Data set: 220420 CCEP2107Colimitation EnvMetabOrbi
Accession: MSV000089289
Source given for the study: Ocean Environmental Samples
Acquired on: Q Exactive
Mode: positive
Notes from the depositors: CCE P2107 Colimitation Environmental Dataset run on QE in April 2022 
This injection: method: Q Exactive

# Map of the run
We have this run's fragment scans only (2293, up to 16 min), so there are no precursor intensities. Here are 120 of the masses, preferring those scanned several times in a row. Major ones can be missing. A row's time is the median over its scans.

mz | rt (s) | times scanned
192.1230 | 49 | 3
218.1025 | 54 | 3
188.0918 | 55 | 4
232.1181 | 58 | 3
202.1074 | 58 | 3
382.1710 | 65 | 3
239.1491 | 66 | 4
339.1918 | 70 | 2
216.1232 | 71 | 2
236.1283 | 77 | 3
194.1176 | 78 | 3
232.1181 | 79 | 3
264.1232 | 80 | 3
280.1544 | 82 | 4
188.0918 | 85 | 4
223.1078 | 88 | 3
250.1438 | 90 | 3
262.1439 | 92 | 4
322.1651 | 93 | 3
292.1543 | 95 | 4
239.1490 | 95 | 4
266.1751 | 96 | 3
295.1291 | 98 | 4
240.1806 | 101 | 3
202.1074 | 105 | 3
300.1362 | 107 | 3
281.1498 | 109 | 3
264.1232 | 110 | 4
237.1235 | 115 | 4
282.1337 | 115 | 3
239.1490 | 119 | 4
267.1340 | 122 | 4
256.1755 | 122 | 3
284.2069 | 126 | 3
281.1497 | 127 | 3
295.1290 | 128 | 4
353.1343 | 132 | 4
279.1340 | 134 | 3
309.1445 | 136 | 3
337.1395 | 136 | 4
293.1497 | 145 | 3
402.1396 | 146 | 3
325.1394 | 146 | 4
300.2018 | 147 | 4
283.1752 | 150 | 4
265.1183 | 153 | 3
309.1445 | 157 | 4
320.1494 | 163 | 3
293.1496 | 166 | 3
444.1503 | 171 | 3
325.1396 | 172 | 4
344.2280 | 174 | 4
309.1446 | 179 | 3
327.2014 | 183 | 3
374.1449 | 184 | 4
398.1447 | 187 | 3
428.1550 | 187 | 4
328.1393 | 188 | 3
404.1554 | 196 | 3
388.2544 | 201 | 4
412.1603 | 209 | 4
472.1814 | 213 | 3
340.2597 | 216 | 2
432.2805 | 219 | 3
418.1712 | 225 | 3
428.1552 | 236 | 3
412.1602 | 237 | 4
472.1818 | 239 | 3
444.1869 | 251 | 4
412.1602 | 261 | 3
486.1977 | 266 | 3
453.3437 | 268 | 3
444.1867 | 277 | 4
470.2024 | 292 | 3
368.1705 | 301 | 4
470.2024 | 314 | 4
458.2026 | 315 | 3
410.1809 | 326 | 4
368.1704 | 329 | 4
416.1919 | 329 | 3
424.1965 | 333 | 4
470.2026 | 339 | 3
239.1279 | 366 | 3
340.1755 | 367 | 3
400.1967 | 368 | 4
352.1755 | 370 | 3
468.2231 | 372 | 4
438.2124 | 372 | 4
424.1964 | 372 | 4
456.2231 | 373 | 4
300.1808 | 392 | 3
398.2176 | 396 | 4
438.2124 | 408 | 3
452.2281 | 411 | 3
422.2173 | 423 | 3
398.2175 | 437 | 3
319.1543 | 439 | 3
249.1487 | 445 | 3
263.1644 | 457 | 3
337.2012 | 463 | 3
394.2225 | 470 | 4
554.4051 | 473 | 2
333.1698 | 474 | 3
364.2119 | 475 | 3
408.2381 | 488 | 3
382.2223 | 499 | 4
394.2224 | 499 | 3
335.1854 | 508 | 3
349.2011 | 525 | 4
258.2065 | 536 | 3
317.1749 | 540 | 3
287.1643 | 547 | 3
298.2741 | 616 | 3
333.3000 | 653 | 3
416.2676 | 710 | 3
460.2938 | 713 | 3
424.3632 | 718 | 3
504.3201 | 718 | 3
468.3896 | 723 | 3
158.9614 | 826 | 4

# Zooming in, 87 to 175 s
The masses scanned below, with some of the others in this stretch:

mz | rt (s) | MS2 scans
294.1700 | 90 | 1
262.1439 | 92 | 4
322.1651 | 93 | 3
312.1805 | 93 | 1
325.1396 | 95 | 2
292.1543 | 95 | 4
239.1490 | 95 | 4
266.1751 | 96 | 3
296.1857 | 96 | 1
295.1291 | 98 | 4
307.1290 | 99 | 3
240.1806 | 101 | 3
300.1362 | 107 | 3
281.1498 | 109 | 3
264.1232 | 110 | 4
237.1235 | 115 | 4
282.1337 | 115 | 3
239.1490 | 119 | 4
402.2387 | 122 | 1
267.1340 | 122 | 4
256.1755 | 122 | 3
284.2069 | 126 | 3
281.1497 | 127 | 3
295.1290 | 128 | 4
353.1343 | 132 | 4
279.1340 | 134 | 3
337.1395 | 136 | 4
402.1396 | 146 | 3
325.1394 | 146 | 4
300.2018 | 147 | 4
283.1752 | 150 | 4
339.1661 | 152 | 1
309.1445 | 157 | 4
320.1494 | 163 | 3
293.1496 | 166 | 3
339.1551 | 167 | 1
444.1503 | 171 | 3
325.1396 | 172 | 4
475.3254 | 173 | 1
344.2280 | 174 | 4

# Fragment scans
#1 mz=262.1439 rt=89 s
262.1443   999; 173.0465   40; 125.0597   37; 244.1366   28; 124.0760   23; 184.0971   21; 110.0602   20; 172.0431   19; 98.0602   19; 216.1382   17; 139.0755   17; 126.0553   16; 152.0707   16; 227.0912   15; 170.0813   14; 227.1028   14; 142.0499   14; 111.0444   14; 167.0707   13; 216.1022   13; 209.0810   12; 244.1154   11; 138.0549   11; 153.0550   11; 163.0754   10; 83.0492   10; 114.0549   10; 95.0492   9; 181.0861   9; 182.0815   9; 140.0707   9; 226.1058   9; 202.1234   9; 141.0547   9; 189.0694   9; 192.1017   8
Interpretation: Ion formula probably C15H20NO3+. (p = 0.86).
Peak formulas, by exact mass:
  262.1443 C15H20NO3+ precursor
  216.1382 C14H18NO+ (CH2O2 lost)
  216.1022 C13H14NO2+ (C2H6O lost)
  202.1234 C13H16NO+ (C2H4O2 lost)
  192.1017 C11H14NO2+ (C4H6O lost)
  184.0971 C9H14NO3+ (C6H6 lost)
  182.0815 C9H12NO3+ (C6H8 lost)
  181.0861 C10H13O3+ (C5H7N lost)
  173.0465 C10H7NO2+•
  170.0813 C8H12NO3+ (C7H8 lost)
  167.0707 C9H11O3+ (C6H9N lost)
  163.0754 C10H11O2+ (C5H9NO lost)
  153.0550 C8H9O3+ (C7H11N lost)
  152.0707 C8H10NO2+ (C7H10O lost)
  142.0499 C6H8NO3+ (C9H12 lost)
  141.0547 C7H9O3+ (C8H11N lost)
  140.0707 C7H10NO2+ (C8H10O lost)
  139.0755 C8H11O2+ (C7H9NO lost)
  138.0549 C7H8NO2+ (C8H12O lost)
  126.0553 C6H8NO2+ (C9H12O lost)
  125.0597 C7H9O2+ (C8H11NO lost)
  124.0760 C7H10NO+ (C8H10O2 lost)
  114.0549 C5H8NO2+ (C10H12O lost)
  111.0444 C6H7O2+ (C9H13NO lost)
  110.0602 C6H8NO+ (C9H12O2 lost)
  98.0602 C5H8NO+ (C10H12O2 lost)
  95.0492 C6H7O+ (C9H13NO2 lost)
  83.0492 C5H7O+ (C10H13NO2 lost)

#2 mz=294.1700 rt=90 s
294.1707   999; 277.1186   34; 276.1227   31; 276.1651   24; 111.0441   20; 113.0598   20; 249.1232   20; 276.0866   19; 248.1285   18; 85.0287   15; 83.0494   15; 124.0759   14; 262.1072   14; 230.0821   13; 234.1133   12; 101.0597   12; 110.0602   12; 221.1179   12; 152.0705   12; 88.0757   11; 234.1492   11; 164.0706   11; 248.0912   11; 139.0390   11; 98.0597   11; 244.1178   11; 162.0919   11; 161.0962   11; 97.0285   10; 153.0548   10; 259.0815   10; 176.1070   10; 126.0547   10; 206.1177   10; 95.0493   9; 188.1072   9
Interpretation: Ion formula probably C16H24NO4+. A better scan would help confirm this. (p = 0.79).
Peak formulas, by exact mass:
  294.1707 C16H24NO4+ precursor
  248.1285 C14H18NO3+ (C2H6O lost)
  234.1492 C14H20NO2+ (C2H4O2 lost)
  234.1133 C13H16NO3+ (C3H8O lost)
  221.1179 C13H17O3+ (C3H7NO lost)
  206.1177 C12H16NO2+ (C4H8O2 lost)
  188.1072 C12H14NO+ (C4H10O3 lost)
  176.1070 C11H14NO+ (C5H10O3 lost)
  164.0706 C9H10NO2+ (C7H14O2 lost)
  162.0919 C10H12NO+ (C6H12O3 lost)
  161.0962 C11H13O+ (C5H11NO3 lost)
  153.0548 C8H9O3+ (C8H15NO lost)
  152.0705 C8H10NO2+ (C8H14O2 lost)
  139.0390 C7H7O3+ (C9H17NO lost)
  126.0547 C6H8NO2+ (C10H16O2 lost)
  124.0759 C7H10NO+ (C9H14O3 lost)
  113.0598 C6H9O2+ (C10H15NO2 lost)
  111.0441 C6H7O2+ (C10H17NO2 lost)
  110.0602 C6H8NO+ (C10H16O3 lost)
  101.0597 C5H9O2+ (C11H15NO2 lost)
  98.0597 C5H8NO+ (C11H16O3 lost)
  97.0285 C5H5O2+ (C11H19NO2 lost)
  95.0493 C6H7O+ (C10H17NO3 lost)
  88.0757 C4H10NO+
  85.0287 C4H5O2+
  83.0494 C5H7O+

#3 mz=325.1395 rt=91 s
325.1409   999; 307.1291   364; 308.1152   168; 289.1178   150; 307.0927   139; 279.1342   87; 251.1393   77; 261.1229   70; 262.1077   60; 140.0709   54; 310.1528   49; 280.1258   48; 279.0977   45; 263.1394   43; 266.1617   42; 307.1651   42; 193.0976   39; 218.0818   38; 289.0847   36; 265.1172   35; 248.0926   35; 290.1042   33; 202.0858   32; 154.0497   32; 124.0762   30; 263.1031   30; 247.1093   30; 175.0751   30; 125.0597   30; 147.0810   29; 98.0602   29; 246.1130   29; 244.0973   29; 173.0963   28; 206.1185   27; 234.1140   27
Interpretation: C15H21N2O6+; most likely C15H20N2O6 as [M+H]+. No structure assigned. (p = 0.73).
Peak formulas, by exact mass:
  325.1409 C15H21N2O6+ precursor
  307.1291 C15H19N2O5+ (H2O lost)
  289.1178 C15H17N2O4+ (2 H2O lost)
  279.1342 C14H19N2O4+ (CH2O2 lost)
  279.0977 C13H15N2O5+ (C2H6O lost)
  263.1394 C14H19N2O3+ (CH2O3 lost)
  263.1031 C13H15N2O4+ (C2H6O2 lost)
  262.1077 C14H16NO4+ (CH5NO2 lost)
  261.1229 C14H17N2O3+ (CH2O2 + H2O lost)
  251.1393 C13H19N2O3+ (C2H2O3 lost)
  248.0926 C13H14NO4+ (C2H7NO2 lost)
  246.1130 C14H16NO3+ (CH5NO3 lost)
  244.0973 C14H14NO3+
  218.0818 C12H12NO3+ (C3H9NO3 lost)
  206.1185 C12H16NO2+ (C3H5NO4 lost)
  202.0858 C12H12NO2+ (C3H9NO4 lost)
  193.0976 C10H13N2O2+ (C5H8O4 lost)
  175.0751 C11H11O2+ (C4H10N2O4 lost)
  173.0963 C12H13O+ (C3H8N2O5 lost)
  154.0497 C7H8NO3+ (C8H13NO3 lost)
  147.0810 C10H11O+ (C5H10N2O5 lost)
  140.0709 C7H10NO2+ (C8H11NO4 lost)
  125.0597 C7H9O2+
  124.0762 C7H10NO+
  98.0602 C5H8NO+

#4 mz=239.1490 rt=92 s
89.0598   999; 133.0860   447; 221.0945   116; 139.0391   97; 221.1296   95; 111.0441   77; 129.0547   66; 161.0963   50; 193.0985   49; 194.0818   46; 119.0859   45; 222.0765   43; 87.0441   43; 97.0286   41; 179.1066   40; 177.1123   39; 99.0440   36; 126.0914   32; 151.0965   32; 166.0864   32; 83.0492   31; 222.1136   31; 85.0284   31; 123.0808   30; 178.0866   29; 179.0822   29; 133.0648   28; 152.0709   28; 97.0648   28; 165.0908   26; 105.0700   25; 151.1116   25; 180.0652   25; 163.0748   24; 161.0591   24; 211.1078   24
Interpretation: Low-mass fragments fit 133.0860 C6H13O3+, 89.0598 C4H9O2+. Often a marker: 133.0860 (polyethylene glycol unit), 89.0598 (polyethylene glycol unit); isomers are possible. Candidate ion formulas, none certain: C10H23O6+ 0.41. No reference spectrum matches.

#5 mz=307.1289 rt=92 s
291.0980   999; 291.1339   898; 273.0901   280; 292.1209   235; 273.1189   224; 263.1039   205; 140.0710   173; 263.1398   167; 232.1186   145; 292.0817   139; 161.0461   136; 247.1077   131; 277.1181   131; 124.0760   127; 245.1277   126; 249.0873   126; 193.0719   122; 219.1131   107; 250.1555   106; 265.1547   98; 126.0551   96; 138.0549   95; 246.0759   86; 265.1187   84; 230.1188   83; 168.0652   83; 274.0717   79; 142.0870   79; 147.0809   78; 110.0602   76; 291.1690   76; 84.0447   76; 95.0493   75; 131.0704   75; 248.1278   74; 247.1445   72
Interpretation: Composition C15H19N2O5+; not identified further. A better scan would help confirm this.

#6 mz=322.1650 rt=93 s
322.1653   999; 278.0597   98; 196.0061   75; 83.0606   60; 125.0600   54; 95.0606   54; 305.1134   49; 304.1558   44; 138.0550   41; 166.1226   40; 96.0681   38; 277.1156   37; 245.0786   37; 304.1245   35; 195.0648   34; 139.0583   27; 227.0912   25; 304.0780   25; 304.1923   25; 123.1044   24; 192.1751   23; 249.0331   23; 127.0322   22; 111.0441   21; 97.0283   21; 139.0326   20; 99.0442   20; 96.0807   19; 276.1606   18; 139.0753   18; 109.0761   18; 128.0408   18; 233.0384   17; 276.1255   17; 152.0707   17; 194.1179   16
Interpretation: Ion formula probably C17H24NO5+. A better scan would help confirm this.

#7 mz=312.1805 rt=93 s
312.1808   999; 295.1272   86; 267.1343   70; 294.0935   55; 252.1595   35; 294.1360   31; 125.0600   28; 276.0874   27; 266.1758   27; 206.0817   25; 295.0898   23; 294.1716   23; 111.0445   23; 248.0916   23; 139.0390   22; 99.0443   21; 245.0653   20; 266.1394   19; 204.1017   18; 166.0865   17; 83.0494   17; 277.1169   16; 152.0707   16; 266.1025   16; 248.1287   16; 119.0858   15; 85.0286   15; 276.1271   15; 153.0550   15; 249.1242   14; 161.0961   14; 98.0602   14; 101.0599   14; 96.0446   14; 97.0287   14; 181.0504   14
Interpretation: Ion formula probably C16H26NO5+. This ion alone may not settle the call. (p = 0.78).
Peak formulas, by exact mass:
  312.1808 C16H26NO5+ precursor
  266.1758 C15H24NO3+ (CH2O2 lost)
  266.1394 C14H20NO4+ (C2H6O lost)
  252.1595 C14H22NO3+ (C2H4O2 lost)
  248.1287 C14H18NO3+
  181.0504 C9H9O4+ (C7H17NO lost)
  166.0865 C9H12NO2+ (C7H14O3 lost)
  161.0961 C11H13O+ (C5H13NO4 lost)
  153.0550 C8H9O3+ (C8H17NO2 lost)
  152.0707 C8H10NO2+ (C8H16O3 lost)
  139.0390 C7H7O3+ (C9H19NO2 lost)
  125.0600 C7H9O2+ (C9H17NO3 lost)
  119.0858 C9H11+ (C7H15NO5 lost)
  111.0445 C6H7O2+
  101.0599 C5H9O2+
  99.0443 C5H7O2+
  98.0602 C5H8NO+
  97.0287 C5H5O2+
  96.0446 C5H6NO+
  85.0286 C4H5O2+
  83.0494 C5H7O+

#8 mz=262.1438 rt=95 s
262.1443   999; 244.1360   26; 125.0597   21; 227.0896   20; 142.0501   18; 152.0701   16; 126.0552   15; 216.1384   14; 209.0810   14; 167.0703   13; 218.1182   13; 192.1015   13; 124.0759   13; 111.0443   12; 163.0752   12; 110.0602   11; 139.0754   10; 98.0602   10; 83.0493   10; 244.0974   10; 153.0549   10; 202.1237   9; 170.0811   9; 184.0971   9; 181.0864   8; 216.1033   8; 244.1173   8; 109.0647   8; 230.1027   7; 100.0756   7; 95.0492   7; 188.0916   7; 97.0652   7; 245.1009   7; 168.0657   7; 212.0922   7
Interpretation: Ion formula probably C15H20NO3+. (p = 0.88).
Peak formulas, by exact mass:
  262.1443 C15H20NO3+ precursor
  218.1182 C13H16NO2+ (C2H4O lost)
  216.1384 C14H18NO+ (CH2O2 lost)
  202.1237 C13H16NO+ (C2H4O2 lost)
  192.1015 C11H14NO2+ (C4H6O lost)
  184.0971 C9H14NO3+ (C6H6 lost)
  181.0864 C10H13O3+ (C5H7N lost)
  170.0811 C8H12NO3+ (C7H8 lost)
  168.0657 C8H10NO3+ (C7H10 lost)
  167.0703 C9H11O3+ (C6H9N lost)
  163.0752 C10H11O2+ (C5H9NO lost)
  153.0549 C8H9O3+ (C7H11N lost)
  152.0701 C8H10NO2+ (C7H10O lost)
  142.0501 C6H8NO3+ (C9H12 lost)
  139.0754 C8H11O2+ (C7H9NO lost)
  126.0552 C6H8NO2+ (C9H12O lost)
  125.0597 C7H9O2+ (C8H11NO lost)
  124.0759 C7H10NO+ (C8H10O2 lost)
  111.0443 C6H7O2+ (C9H13NO lost)
  110.0602 C6H8NO+ (C9H12O2 lost)
  109.0647 C7H9O+ (C8H11NO2 lost)
  100.0756 C5H10NO+ (C10H10O2 lost)
  98.0602 C5H8NO+ (C10H12O2 lost)
  97.0652 C6H9O+ (C9H11NO2 lost)
  95.0492 C6H7O+ (C9H13NO2 lost)
  83.0493 C5H7O+ (C10H13NO2 lost)

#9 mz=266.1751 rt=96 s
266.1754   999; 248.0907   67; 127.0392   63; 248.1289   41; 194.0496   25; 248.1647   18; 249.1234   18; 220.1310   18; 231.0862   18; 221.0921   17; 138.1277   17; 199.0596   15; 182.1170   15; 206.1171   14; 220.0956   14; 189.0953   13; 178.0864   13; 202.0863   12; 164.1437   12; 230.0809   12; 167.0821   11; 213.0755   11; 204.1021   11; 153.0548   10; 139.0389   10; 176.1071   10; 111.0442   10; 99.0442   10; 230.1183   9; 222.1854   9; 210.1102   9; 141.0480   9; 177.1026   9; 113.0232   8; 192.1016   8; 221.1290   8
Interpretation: Ion formula probably C15H24NO3+.

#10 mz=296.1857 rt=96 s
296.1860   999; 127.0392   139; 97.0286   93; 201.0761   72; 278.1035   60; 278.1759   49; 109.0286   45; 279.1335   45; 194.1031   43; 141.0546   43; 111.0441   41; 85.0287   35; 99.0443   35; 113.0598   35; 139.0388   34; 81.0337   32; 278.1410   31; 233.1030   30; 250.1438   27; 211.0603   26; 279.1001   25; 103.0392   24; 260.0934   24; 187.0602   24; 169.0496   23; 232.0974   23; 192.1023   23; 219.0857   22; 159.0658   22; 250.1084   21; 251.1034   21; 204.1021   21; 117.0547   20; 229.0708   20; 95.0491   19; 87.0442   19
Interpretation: Ion formula probably C16H26NO4+. (p = 0.83).
Peak formulas, by exact mass:
  296.1860 C16H26NO4+ precursor
  278.1759 C16H24NO3+ (H2O lost)
  250.1438 C14H20NO3+ (C2H6O lost)
  192.1023 C11H14NO2+ (C5H12O2 lost)
  169.0496 C8H9O4+ (C8H17N lost)
  159.0658 C7H11O4+ (C9H15N lost)
  141.0546 C7H9O3+ (C9H17NO lost)
  139.0388 C7H7O3+ (C9H19NO lost)
  127.0392 C6H7O3+ (C10H19NO lost)
  117.0547 C5H9O3+ (C11H17NO lost)
  113.0598 C6H9O2+ (C10H17NO2 lost)
  111.0441 C6H7O2+ (C10H19NO2 lost)
  109.0286 C6H5O2+ (C10H21NO2 lost)
  103.0392 C4H7O3+ (C12H19NO lost)
  99.0443 C5H7O2+ (C11H19NO2 lost)
  97.0286 C5H5O2+ (C11H21NO2 lost)
  95.0491 C6H7O+
  87.0442 C4H7O2+
  85.0287 C4H5O2+
  81.0337 C5H5O+

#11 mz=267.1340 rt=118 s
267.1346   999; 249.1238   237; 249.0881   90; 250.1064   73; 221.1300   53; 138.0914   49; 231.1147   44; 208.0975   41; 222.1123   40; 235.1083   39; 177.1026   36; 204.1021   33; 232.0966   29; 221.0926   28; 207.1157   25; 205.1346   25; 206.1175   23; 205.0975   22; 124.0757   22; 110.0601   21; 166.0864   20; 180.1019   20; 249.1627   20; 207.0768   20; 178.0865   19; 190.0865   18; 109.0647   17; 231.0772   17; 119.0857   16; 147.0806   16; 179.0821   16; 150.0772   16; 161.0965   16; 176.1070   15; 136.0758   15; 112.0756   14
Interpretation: C13H19N2O4+; most likely C13H18N2O4 as [M+H]+. No structure assigned. (p = 0.74).
Peak formulas, by exact mass:
  267.1346 C13H19N2O4+ precursor
  249.1238 C13H17N2O3+ (H2O lost)
  235.1083 C12H15N2O3+ (CH4O lost)
  232.0966 C13H14NO3+ (H2O + NH3 lost)
  222.1123 C12H16NO3+ (CH3NO lost)
  221.0926 C11H13N2O3+ (C2H6O lost)
  208.0975 C11H14NO3+ (C2H5NO lost)
  207.0768 C10H11N2O3+ (C3H8O lost)
  206.1175 C12H16NO2+ (CH3NO2 lost)
  205.1346 C12H17N2O+ (CH2O3 lost)
  205.0975 C11H13N2O2+ (C2H6O2 lost)
  204.1021 C12H14NO2+ (CH5NO2 lost)
  190.0865 C11H12NO2+ (C2H7NO2 lost)
  180.1019 C10H14NO2+ (C3H5NO2 lost)
  179.0821 C9H11N2O2+ (C4H8O2 lost)
  178.0865 C10H12NO2+ (C3H7NO2 lost)
  177.1026 C10H13N2O+ (C3H6O3 lost)
  176.1070 C11H14NO+ (C2H5NO3 lost)
  166.0864 C9H12NO2+ (C4H7NO2 lost)
  161.0965 C11H13O+ (C2H6N2O3 lost)
  147.0806 C10H11O+ (C3H8N2O3 lost)
  138.0914 C8H12NO+ (C5H7NO3 lost)
  136.0758 C8H10NO+ (C5H9NO3 lost)
  124.0757 C7H10NO+ (C6H9NO3 lost)
  119.0857 C9H11+ (C4H8N2O4 lost)
  112.0756 C6H10NO+ (C7H9NO3 lost)
  110.0601 C6H8NO+ (C7H11NO3 lost)
  109.0647 C7H9O+ (C6H10N2O3 lost)

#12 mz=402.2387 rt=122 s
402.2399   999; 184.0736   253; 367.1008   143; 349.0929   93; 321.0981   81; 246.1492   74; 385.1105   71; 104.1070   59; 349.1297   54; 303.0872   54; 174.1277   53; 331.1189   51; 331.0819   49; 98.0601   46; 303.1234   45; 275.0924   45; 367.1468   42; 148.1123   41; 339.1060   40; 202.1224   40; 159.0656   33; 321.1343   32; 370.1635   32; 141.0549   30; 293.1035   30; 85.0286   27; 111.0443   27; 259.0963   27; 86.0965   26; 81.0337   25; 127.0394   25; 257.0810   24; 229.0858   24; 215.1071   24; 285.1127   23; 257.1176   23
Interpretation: Low-mass fragments fit 174.1277 C12H16N+, 159.0656 C7H11O4+, 148.1123 C10H14N+, 141.0549 C7H9O3+, 127.0394 C6H7O3+, 111.0443 C6H7O2+, 104.1070 C5H14NO+, 98.0601 C5H8NO+, 86.0965 C5H12N+, 85.0286 C4H5O2+, 81.0337 C5H5O+. Often a marker: 104.1070 (choline); isomers are possible. Formula: undetermined. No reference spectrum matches.

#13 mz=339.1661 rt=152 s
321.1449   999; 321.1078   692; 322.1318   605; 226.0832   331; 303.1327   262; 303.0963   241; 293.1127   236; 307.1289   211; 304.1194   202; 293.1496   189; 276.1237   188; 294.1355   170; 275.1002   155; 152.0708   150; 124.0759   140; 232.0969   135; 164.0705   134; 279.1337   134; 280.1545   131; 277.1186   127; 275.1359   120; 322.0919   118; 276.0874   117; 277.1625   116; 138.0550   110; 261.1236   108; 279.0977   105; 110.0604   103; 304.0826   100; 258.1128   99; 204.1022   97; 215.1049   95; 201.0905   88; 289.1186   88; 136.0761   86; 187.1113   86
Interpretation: Low-mass fragments fit 152.0708 C8H10NO2+, 138.0550 C7H8NO2+, 136.0761 C8H10NO+, 124.0759 C7H10NO+, 110.0604 C6H8NO+. Formula: undetermined. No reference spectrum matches.

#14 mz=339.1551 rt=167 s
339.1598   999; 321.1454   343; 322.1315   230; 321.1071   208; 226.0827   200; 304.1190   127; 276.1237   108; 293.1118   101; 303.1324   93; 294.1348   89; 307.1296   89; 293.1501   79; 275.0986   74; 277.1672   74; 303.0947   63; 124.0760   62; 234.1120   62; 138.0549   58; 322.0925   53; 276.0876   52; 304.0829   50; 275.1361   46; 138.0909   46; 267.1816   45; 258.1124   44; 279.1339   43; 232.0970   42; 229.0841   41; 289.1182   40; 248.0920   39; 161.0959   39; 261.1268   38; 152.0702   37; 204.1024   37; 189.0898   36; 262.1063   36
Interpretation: Losses from the precursor: H2O to 321.1454, CH4O to 307.1296, H2O + NH3 to 304.1190, CH3NO to 294.1348. Low-mass fragments fit 161.0959 C11H13O+, 138.0549 C7H8NO2+, 124.0760 C7H10NO+. Formula: undetermined. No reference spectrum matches.

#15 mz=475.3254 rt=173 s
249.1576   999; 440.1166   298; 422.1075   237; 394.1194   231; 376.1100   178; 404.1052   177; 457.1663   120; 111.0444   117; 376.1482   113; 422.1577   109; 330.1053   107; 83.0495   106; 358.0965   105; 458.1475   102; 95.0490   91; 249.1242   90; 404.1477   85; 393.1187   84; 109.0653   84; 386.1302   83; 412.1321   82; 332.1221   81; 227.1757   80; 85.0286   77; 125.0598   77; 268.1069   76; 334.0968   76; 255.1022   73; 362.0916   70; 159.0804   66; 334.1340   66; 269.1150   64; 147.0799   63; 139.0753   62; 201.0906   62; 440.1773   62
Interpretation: Ion formula probably C24H44N4NaO4+. This ion alone may not settle the call. Some main peaks are unassigned, so the spectrum may be mixed.

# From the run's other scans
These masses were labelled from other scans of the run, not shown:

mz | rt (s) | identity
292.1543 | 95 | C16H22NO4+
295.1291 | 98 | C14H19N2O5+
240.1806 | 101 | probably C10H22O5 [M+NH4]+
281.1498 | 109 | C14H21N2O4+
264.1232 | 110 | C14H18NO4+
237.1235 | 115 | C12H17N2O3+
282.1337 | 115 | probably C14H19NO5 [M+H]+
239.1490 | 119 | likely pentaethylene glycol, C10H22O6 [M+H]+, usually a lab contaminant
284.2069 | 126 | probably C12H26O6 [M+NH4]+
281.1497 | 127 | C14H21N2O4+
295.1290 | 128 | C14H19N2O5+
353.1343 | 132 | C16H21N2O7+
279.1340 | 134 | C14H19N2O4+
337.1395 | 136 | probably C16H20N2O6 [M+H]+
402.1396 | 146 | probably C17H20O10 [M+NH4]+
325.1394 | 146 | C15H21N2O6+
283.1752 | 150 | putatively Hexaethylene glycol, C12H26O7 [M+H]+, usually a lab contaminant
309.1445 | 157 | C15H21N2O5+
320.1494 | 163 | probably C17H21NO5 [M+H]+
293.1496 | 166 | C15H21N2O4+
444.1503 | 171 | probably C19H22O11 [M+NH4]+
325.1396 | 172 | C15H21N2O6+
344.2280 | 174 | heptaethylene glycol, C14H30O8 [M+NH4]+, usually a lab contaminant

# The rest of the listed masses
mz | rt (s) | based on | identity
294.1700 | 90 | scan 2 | tentatively C16H24NO4+
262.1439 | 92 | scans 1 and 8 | tentatively C15H20NO3+
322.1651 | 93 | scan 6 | tentatively C17H24NO5+
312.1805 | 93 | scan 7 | tentatively C16H26NO5+
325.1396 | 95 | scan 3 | probably C15H20N2O6 [M+H]+
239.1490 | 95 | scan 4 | unknown
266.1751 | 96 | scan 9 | tentatively C15H24NO3+
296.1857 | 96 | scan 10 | tentatively C16H26NO4+
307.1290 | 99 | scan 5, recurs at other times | probably C15H19N2O5+ (perhaps background, or a peak's tail)
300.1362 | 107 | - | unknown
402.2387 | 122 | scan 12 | unknown
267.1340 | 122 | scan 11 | probably C13H18N2O4 [M+H]+
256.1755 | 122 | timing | probably [M+NH4]+ of the molecule that gives 239.1490 (likely pentaethylene glycol), usually a lab contaminant
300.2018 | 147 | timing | probably [M+NH4]+ of the molecule that gives 283.1752 (putatively Hexaethylene glycol), usually a lab contaminant
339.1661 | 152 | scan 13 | unknown
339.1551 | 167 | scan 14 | unknown
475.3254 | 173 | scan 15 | tentatively C24H44N4NaO4+ (the spectrum may be mixed)

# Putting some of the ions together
- At 119 s, 2 masses probably come from one molecule, likely pentaethylene glycol (C10H22O6), usually a lab contaminant: 239.1490 [M+H]+ and 256.1755 [M+NH4]+.
- At 150 s, 2 masses probably come from one molecule, putatively Hexaethylene glycol (C12H26O7), usually a lab contaminant: 283.1752 [M+H]+ and 300.2018 [M+NH4]+.